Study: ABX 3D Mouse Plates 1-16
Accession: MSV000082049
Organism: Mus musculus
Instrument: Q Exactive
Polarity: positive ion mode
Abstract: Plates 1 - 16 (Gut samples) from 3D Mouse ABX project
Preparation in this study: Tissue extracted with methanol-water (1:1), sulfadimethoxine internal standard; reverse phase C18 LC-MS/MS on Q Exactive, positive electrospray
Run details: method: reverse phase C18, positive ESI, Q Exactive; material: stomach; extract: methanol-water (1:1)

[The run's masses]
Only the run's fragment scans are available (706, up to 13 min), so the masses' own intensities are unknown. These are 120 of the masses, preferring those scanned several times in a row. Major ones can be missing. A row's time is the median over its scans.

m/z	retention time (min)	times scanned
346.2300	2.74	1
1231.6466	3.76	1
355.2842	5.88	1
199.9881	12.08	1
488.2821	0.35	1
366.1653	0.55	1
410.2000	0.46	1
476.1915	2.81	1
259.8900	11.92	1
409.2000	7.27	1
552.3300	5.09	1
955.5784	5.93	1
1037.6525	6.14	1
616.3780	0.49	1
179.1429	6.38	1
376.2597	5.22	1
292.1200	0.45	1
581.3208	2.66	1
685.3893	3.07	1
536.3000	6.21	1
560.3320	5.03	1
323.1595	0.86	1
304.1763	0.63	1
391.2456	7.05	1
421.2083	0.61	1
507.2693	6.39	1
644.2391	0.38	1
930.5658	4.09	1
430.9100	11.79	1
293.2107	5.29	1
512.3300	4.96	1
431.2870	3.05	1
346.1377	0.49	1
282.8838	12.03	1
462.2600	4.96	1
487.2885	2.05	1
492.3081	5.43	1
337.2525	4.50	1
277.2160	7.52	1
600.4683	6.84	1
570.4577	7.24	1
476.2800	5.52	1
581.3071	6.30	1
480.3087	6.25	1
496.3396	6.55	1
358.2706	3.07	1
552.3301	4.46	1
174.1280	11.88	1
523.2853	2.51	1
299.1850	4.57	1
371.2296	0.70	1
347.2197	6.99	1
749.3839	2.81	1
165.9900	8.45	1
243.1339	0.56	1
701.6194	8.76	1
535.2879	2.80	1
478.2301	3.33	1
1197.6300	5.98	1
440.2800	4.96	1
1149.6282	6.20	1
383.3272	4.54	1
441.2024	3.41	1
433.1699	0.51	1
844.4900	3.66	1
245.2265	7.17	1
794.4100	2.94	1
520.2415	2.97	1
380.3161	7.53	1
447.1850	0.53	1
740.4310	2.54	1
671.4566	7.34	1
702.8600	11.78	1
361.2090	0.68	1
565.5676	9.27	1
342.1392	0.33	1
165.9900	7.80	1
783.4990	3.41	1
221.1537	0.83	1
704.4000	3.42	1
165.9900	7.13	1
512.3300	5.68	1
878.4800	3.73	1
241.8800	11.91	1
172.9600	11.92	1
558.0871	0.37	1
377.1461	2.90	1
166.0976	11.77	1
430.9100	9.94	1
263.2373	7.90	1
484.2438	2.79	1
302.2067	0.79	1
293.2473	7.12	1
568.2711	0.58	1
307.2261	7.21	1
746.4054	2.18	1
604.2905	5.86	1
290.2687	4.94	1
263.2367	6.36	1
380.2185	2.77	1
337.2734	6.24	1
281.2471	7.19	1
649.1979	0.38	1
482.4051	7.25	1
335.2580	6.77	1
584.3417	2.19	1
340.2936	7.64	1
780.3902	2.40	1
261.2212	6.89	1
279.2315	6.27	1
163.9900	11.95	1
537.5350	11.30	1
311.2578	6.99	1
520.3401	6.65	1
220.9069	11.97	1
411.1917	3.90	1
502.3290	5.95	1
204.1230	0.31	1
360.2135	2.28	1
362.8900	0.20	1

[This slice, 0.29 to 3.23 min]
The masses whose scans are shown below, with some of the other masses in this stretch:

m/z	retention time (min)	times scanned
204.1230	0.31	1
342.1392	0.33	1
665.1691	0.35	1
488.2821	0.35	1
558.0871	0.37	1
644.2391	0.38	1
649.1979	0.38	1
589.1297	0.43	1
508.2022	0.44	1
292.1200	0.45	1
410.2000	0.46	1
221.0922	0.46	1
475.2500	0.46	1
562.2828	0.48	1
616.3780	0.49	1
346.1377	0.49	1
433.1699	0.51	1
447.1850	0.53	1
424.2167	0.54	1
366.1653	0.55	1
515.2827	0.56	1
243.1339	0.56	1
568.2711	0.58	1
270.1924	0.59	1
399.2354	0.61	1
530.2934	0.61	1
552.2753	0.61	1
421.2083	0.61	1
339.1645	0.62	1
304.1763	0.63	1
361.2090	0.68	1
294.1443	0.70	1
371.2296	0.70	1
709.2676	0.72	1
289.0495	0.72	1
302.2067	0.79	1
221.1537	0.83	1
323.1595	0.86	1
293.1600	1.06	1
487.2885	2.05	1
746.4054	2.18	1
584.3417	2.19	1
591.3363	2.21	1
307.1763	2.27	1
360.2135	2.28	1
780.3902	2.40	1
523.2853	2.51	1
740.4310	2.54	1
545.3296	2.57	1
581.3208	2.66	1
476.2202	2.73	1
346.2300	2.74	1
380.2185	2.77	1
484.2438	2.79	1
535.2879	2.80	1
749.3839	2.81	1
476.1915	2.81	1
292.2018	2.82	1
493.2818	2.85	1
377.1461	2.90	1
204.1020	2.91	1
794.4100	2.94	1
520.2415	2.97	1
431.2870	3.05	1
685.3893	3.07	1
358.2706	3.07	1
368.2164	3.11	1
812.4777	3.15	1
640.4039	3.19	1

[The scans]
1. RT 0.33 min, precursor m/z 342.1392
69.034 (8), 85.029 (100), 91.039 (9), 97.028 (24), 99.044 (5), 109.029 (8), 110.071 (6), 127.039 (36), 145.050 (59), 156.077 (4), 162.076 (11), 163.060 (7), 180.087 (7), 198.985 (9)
Ion C12H24NO10+, likely [M+NH4]+ of C12H20O10; structure open.
Annotated peaks:
69.034 C4H5O+
85.029 C4H5O2+
91.039 C3H7O3+
97.028 C5H5O2+
99.044 C5H7O2+
109.029 C6H5O2+
127.039 C6H7O3+
145.050 C6H9O4+
162.076 C6H12NO4+
163.060 C6H11O5+
180.087 C6H14NO5+
Chance of each structure for C12H20O10 [M+NH4]+:
bis-fructose 2',1:2,1'-dianhydride, OCC1OC2(COC3(CO2)OC(CO)C(O)C3O)C(O)C1O, p=11%
OCC1OC(O)C(O)C(O)C1OC1OC2COC(C2O)C1O, p=10%
OCC1OC2OCC3(OCC(O)C(O)C3O)OC2C(O)C1O, p=10%
OCC1OC2OC3C(OC(CO)C(O)C3O)OC2C(O)C1O, p=10%
OCC1OC2OCC3(OC(CO)C(O)C3O)OC2C(O)C1O, p=9%
not listed, p=50%

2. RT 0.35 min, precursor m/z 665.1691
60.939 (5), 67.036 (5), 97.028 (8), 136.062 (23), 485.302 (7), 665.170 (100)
Ion formula C25H38KO18+; adduct and structure open. Another ion of the same compound would help confirm this.

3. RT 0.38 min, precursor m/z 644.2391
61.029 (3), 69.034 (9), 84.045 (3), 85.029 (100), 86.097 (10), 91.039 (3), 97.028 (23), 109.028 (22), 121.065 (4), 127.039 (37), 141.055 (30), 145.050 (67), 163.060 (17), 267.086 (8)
Ion formula C25H42NO18+; adduct and structure open.
Annotated peaks:
69.034 C4H5O+
85.029 C4H5O2+
97.028 C5H5O2+
109.028 C6H5O2+
127.039 C6H7O3+
141.055 C7H9O3+
145.050 C6H9O4+
163.060 C6H11O5+
267.086 C13H15O6+

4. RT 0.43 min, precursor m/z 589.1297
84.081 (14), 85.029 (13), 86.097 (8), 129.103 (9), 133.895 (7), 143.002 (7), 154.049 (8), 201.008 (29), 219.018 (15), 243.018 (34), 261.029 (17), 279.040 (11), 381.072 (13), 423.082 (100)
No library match. No formula scored well. Fragments with one fitting formula: 129.103 C6H13N2O+, 86.097 C5H12N+, 85.029 C4H5O2+, 84.081 C5H10N+.

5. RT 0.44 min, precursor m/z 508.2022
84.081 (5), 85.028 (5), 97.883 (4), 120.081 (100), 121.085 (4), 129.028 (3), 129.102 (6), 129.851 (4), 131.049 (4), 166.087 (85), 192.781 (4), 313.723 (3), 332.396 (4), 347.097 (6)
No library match. No formula scored well. Fragments with one fitting formula: 129.102 C6H13N2O+, 120.081 C8H10N+. Possible markers: 120.081 (phenylalanine immonium).

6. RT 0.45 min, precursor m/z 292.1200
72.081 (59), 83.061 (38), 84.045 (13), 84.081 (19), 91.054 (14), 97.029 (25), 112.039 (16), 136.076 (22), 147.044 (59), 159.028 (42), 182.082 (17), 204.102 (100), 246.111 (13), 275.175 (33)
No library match. No formula scored well. Fragments with one fitting formula: 136.076 C8H10NO+, 112.039 C5H6NO2+, 97.029 C5H5O2+, 91.054 C7H7+, 84.081 C5H10N+, 84.045 C4H6NO+, 83.061 C4H7N2+, 72.081 C4H10N+. Possible markers: 136.076 (tyrosine immonium), 84.081 (lysine or pipecolate immonium).

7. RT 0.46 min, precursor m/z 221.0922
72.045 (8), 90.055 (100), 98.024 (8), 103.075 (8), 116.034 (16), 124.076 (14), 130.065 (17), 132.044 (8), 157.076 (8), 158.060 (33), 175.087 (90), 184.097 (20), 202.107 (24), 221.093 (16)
Ion formula probably C11H13N2O3+.
Annotated peaks:
72.045 C3H6NO+
90.055 C3H8NO2+
98.024 C4H4NO2+
116.034 C4H6NO3+
124.076 C7H10NO+ (loss of C4H3NO2)
130.065 C9H8N+ (loss of C2H5NO3)
132.044 C8H6NO+ (loss of C3H7NO2)
157.076 C10H9N2+ (loss of CH2O2 + H2O)
158.060 C10H8NO+ (loss of CH5NO2)
175.087 C10H11N2O+ (loss of CH2O2)
221.093 precursor
Chance of each structure for C11H12N2O3 [M+H]+:
Oxindolylalanine, NC(CC1C(=O)Nc2ccccc21)C(=O)O, p=15%
not listed, p=85%

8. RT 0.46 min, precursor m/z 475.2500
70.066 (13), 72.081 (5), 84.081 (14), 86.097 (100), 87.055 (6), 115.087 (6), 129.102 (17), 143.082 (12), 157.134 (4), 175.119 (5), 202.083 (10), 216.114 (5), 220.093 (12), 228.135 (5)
Ion C19H35N6O8+, likely [M+H]+ of C19H34N6O8; structure open.
Annotated peaks:
70.066 C4H8N+
72.081 C4H10N+
84.081 C5H10N+
86.097 C5H12N+
87.055 C3H7N2O+
115.087 C5H11N2O+
129.102 C6H13N2O+
143.082 C6H11N2O2+
157.134 C8H17N2O+
175.119 C6H15N4O2+
202.083 C7H12N3O4+
216.114 C12H14N3O+
220.093 C7H14N3O5+
228.135 C10H18N3O3+

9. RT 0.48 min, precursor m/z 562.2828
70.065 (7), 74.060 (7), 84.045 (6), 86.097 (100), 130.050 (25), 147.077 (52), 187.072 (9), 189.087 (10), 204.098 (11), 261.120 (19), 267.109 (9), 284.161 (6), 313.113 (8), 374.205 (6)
Ion formula probably C25H41N5NaO8+. Another ion of the same compound would help confirm this.
Annotated peaks:
70.065 C4H8N+
74.060 C3H8NO+
84.045 C4H6NO+
86.097 C5H12N+
130.050 C5H8NO3+
147.077 C5H11N2O3+
187.072 C7H11N2O4+
189.087 C7H13N2O4+
204.098 C7H14N3O4+
261.120 C9H17N4O5+
313.113 C10H18N4NaO6+

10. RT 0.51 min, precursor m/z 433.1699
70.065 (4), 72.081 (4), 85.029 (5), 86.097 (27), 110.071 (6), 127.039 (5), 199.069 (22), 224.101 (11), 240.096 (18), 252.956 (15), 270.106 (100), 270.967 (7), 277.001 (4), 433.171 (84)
Ion C18H26N4NaO7+, likely [M+Na]+ of C18H26N4O7; structure open. Another ion of the same compound would help confirm this.
Annotated peaks:
70.065 C4H8N+
72.081 C4H10N+
85.029 C4H5O2+
86.097 C5H12N+
110.071 C5H8N3+
127.039 C6H7O3+
199.069 C6H12N2NaO4+
224.101 C8H15N3NaO3+
240.096 C8H15N3NaO4+
270.106 C9H17N3NaO5+
433.171 precursor

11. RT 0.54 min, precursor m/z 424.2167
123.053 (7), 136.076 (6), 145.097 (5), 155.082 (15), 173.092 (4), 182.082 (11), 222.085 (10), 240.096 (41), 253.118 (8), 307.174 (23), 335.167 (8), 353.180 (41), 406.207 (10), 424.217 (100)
Ion C17H31N5NaO6+, likely [M+Na]+ of C17H31N5O6; structure open. Class: Polypeptides.
Annotated peaks:
123.053 C4H8N2NaO+
136.076 C8H10NO+
145.097 C6H13N2O2+
155.082 C7H11N2O2+
173.092 C7H13N2O3+
182.082 C9H12NO3+
222.085 C8H13N3NaO3+
240.096 C8H15N3NaO4+
253.118 C12H17N2O4+
307.174 C13H24N4NaO3+
353.180 C14H26N4NaO5+ (loss of C3H5NO)
406.207 C17H29N5NaO5+ (loss of H2O)
424.217 precursor
Chance of each structure for C17H31N5O6 [M+Na]+:
CCC(C)C(NC(=O)C(C)NC(=O)C(N)CCC(N)=O)C(=O)NC(C)C(=O)O (in silico), p=14%
CC(C)CC(NC(=O)C(C)NC(=O)C(N)CCC(N)=O)C(=O)NC(C)C(=O)O (in silico), p=5%
not listed, p=81%

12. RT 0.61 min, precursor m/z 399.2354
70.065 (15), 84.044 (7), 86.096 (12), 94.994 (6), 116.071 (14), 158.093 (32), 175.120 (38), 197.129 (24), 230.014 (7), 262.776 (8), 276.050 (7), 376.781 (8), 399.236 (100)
Ion C17H31N6O5+, likely [M+H]+ of C17H30N6O5; structure open. Class: Polypeptides.
Annotated peaks:
70.065 C4H8N+
84.044 C4H6NO+
86.096 C5H12N+
116.071 C5H10NO2+
158.093 C6H12N3O2+
175.120 C6H15N4O2+
197.129 C10H17N2O2+
399.236 precursor
Chance of each structure for C17H30N6O5 [M+H]+:
Pyroglutamylisoleucylarginine, CCC(C)C(NC(=O)C1CCC(=O)N1)C(=O)NC(CCCN=C(N)N)C(=O)O, p=21%
CC(C)CC(NC(=O)C1CCC(=O)N1)C(=O)NC(CCCN=C(N)N)C(=O)O, p=13%
not listed, p=66%

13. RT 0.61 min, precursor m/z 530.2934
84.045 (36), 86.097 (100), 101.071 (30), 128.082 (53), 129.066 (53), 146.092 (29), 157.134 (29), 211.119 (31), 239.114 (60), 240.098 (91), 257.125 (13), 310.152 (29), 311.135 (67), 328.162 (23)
Ion C22H40N7O8+, likely [M+H]+ of C22H39N7O8; structure open. Class: Polypeptides.
Annotated peaks:
84.045 C4H6NO+
86.097 C5H12N+
101.071 C4H9N2O+
128.082 C5H10N3O+
129.066 C5H9N2O2+
146.092 C5H12N3O2+
157.134 C8H17N2O+
211.119 C9H15N4O2+
239.114 C10H15N4O3+
240.098 C10H14N3O4+
257.125 C10H17N4O4+
310.152 C13H20N5O4+
311.135 C13H19N4O5+
328.162 C13H22N5O5+

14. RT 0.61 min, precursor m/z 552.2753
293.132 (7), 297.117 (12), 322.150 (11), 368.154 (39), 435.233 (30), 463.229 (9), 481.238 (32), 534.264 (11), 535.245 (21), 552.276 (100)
Appears at about the same time as scan 13, and together they fit one molecule, C22H39N7O8, as [M+H]+ there and [M+Na]+ here. That would make the ion C22H39N7NaO8+.
Annotated peaks:
435.233 C18H32N6NaO5+
481.238 C19H34N6NaO7+ (loss of C3H5NO)
534.264 C22H37N7NaO7+ (loss of H2O)
552.276 precursor

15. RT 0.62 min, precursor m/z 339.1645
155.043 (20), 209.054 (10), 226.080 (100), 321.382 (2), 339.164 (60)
Ion C13H24N4NaO5+, likely [M+Na]+ of C13H24N4O5; structure open.
Annotated peaks:
155.043 C4H8N2NaO3+
209.054 C7H10N2NaO4+
226.080 C7H13N3NaO4+
339.164 precursor

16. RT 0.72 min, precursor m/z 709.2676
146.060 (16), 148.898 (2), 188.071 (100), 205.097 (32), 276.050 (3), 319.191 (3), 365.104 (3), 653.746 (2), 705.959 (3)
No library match. Ranked ion formulas (unconfirmed): C29H45N2O18+ 0.18.

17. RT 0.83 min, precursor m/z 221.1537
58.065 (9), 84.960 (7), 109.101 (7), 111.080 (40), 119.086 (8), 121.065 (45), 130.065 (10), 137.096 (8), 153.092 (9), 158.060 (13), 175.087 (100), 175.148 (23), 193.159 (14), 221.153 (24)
Ion formula probably C14H21O2+.

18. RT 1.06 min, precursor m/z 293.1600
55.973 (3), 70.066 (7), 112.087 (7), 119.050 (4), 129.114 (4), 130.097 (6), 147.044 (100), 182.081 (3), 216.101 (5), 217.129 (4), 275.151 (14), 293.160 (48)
Ion C14H21N4O3+, likely [M+H]+ of C14H20N4O3; structure open. Class: Cinnamic acids and derivatives.
Annotated peaks:
70.066 C4H8N+
112.087 C5H10N3+
119.050 C8H7O+
129.114 C5H13N4+
130.097 C5H12N3O+
147.044 C9H7O2+
216.101 C13H14NO2+ (loss of CH7N3O)
275.151 C14H19N4O2+ (loss of H2O)
293.160 precursor
Chance of each structure for C14H20N4O3 [M+H]+:
N=C(N)NCC(O)CCNC(=O)C=Cc1ccc(O)cc1, p=27%
NC(N)=NCCC(O)CNC(=O)C=Cc1ccc(O)cc1, p=4%
not listed, p=69%

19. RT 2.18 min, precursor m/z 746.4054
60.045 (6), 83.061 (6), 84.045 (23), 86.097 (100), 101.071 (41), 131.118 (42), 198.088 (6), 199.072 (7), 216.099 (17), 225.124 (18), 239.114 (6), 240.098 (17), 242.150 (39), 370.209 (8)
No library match. No formula scored well. Fragments with one fitting formula: 131.118 C6H15N2O+, 101.071 C4H9N2O+, 86.097 C5H12N+, 84.045 C4H6NO+, 83.061 C4H7N2+, 60.045 C2H6NO+. Possible markers: 86.097 (leucine or isoleucine immonium), 84.045 (glutamate or glutamine fragment).

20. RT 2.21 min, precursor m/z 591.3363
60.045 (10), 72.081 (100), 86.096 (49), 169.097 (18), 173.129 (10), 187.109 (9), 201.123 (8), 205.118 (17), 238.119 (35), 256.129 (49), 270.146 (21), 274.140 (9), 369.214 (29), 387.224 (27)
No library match. No formula scored well. Fragments with one fitting formula: 173.129 C8H17N2O2+, 86.096 C5H12N+, 72.081 C4H10N+, 60.045 C2H6NO+. Possible markers: 86.096 (leucine or isoleucine immonium).

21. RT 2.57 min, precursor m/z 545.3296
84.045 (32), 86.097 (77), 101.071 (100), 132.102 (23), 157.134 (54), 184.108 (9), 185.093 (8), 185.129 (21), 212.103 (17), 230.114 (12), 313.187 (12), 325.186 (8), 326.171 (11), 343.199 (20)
Ion C24H45N6O8+, likely [M+H]+ of C24H44N6O8; structure open.
Annotated peaks:
84.045 C4H6NO+
86.097 C5H12N+
101.071 C4H9N2O+
132.102 C6H14NO2+
157.134 C8H17N2O+
184.108 C8H14N3O2+
185.093 C8H13N2O3+
185.129 C9H17N2O2+
212.103 C9H14N3O3+
230.114 C9H16N3O4+
326.171 C15H24N3O5+
343.199 C15H27N4O5+

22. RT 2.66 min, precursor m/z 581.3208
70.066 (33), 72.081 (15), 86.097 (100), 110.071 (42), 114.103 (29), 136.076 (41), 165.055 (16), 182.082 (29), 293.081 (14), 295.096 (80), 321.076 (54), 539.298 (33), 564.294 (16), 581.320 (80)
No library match. Ranked ion formulas (unconfirmed): C25H49N4O9S+ 0.15. Mass differences fit NH3 to 564.294. Fragments with one fitting formula: 136.076 C8H10NO+, 114.103 C5H12N3+, 110.071 C5H8N3+, 86.097 C5H12N+, 72.081 C4H10N+, 70.066 C4H8N+. Possible markers: 136.076 (tyrosine immonium), 110.071 (histidine immonium), 86.097 (leucine or isoleucine immonium).

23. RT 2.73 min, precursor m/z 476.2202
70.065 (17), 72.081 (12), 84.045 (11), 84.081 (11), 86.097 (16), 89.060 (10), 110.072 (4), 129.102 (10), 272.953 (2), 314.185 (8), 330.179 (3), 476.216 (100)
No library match. No formula scored well. Fragments with one fitting formula: 89.060 C4H9O2+, 86.097 C5H12N+, 84.081 C5H10N+, 84.045 C4H6NO+, 72.081 C4H10N+, 70.065 C4H8N+. Possible markers: 89.060 (polyethylene glycol unit), 86.097 (leucine or isoleucine immonium), 84.081 (lysine or pipecolate immonium).

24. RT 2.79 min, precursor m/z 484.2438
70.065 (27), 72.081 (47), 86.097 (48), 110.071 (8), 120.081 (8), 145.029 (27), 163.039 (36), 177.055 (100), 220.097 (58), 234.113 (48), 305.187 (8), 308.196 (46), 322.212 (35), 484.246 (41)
Caffeoyl,feruloyl-spermidine, COc1cc(C=CC(=O)NCCCCNCCCNC(=O)C=Cc2ccc(O)c(O)c2)ccc1O or a close isomer (C26H33N3O6, [M+H]+).
Annotated peaks:
70.065 C4H8N+
72.081 C4H10N+
86.097 C5H12N+
110.071 C5H8N3+
120.081 C8H10N+
145.029 C9H5O2+
163.039 C9H7O3+
177.055 C10H9O3+
220.097 C12H14NO3+
234.113 C13H16NO3+
305.187 C17H25N2O3+
308.196 C16H26N3O3+
322.212 C17H28N3O3+
484.246 precursor
Chance of each structure for C26H33N3O6 [M+H]+:
Caffeoyl,feruloyl-spermidine, COc1cc(C=CC(=O)NCCCCNCCCNC(=O)C=Cc2ccc(O)c(O)c2)ccc1O, p=18%
COc1cc(C=CC(=O)N(CCCCN)CCCNC(=O)C=Cc2ccc(O)c(O)c2)ccc1O (in silico), p=3%
not listed, p=79%

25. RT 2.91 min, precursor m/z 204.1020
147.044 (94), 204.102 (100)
Ion formula C12H14NO2+; adduct and structure open.
Annotated peaks:
147.044 C9H7O2+ (loss of C3H7N)
204.102 precursor

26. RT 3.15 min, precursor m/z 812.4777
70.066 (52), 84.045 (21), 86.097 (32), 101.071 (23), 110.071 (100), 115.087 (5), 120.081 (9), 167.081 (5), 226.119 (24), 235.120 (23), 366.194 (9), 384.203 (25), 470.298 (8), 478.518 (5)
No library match. No formula scored well. Fragments with one fitting formula: 120.081 C8H10N+, 115.087 C5H11N2O+, 110.071 C5H8N3+, 101.071 C4H9N2O+, 86.097 C5H12N+, 84.045 C4H6NO+, 70.066 C4H8N+. Possible markers: 110.071 (histidine immonium), 86.097 (leucine or isoleucine immonium), 84.045 (glutamate or glutamine fragment).

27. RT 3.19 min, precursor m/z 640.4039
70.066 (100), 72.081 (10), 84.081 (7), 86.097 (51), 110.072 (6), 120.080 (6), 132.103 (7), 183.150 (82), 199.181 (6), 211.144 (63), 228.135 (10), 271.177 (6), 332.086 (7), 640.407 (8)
Ion C30H54N7O8+, likely [M+H]+ of C30H53N7O8; structure open.
Annotated peaks:
70.066 C4H8N+
72.081 C4H10N+
84.081 C5H10N+
86.097 C5H12N+
110.072 C5H8N3+
120.080 C8H10N+
132.103 C6H14NO2+
183.150 C10H19N2O+
199.181 C11H23N2O+
211.144 C11H19N2O2+
228.135 C10H18N3O3+
271.177 C12H23N4O3+
640.407 precursor

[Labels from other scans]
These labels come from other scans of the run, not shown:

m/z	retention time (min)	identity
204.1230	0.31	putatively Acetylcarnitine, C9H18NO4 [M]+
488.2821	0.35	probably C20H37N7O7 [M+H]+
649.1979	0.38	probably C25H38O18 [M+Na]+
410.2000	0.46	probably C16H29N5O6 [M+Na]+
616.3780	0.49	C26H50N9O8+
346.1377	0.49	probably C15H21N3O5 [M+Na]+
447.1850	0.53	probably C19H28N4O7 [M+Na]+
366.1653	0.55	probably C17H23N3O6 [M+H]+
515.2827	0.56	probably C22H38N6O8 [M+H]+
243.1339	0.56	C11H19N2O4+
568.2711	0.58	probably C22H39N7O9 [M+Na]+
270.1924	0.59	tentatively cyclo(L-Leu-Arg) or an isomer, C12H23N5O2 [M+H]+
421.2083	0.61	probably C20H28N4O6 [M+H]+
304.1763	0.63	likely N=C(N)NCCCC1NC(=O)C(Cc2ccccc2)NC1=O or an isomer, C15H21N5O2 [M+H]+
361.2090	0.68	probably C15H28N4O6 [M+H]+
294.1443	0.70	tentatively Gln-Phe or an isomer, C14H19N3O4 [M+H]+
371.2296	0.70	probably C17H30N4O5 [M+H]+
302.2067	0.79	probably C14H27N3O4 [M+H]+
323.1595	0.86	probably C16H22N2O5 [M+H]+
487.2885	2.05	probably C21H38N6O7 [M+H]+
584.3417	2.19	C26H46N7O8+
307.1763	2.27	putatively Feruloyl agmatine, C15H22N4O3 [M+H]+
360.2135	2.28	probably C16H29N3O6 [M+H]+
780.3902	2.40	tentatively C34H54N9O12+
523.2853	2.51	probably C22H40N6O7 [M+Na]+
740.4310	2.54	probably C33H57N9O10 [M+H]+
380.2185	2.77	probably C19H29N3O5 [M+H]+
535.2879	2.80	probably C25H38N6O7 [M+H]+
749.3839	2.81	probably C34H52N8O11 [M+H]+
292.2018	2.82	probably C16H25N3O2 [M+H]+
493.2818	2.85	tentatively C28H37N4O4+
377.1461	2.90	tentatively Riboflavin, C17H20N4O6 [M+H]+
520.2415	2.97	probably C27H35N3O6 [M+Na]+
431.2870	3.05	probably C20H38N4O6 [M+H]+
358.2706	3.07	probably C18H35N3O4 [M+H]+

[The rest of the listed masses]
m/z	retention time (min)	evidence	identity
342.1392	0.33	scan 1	probably C12H20O10 [M+NH4]+
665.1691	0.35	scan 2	probably C25H38KO18+
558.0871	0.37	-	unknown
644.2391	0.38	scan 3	C25H42NO18+
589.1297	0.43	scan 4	unknown
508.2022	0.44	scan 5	unknown
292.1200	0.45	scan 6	unknown
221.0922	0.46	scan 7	tentatively C11H13N2O3+
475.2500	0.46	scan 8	probably C19H34N6O8 [M+H]+
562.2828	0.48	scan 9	tentatively C25H41N5NaO8+
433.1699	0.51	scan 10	probably C18H26N4O7 [M+Na]+
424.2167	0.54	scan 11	probably C17H31N5O6 [M+Na]+
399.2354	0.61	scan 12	probably C17H30N6O5 [M+H]+
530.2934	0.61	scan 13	probably C22H39N7O8 [M+H]+
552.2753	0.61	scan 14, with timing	probably [M+Na]+ of the molecule that gives 530.2934 (C22H39N7O8)
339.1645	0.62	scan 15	probably C13H24N4O5 [M+Na]+
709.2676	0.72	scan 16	unknown
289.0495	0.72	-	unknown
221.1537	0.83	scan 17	tentatively C14H21O2+
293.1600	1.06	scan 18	probably C14H20N4O3 [M+H]+
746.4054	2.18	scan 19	unknown
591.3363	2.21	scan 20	unknown
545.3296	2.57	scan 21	probably C24H44N6O8 [M+H]+
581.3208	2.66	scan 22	unknown
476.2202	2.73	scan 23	unknown
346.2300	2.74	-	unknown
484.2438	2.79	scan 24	Caffeoyl,feruloyl-spermidine or an isomer, C26H33N3O6 [M+H]+
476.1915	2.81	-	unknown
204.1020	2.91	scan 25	C12H14NO2+
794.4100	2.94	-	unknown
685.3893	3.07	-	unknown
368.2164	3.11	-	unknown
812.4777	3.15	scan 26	unknown
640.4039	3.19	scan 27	probably C30H53N7O8 [M+H]+

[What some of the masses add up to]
- At 0.61 min, 2 masses probably come from one molecule, C22H39N7O8: 530.2934 [M+H]+ and 552.2753 [M+Na]+.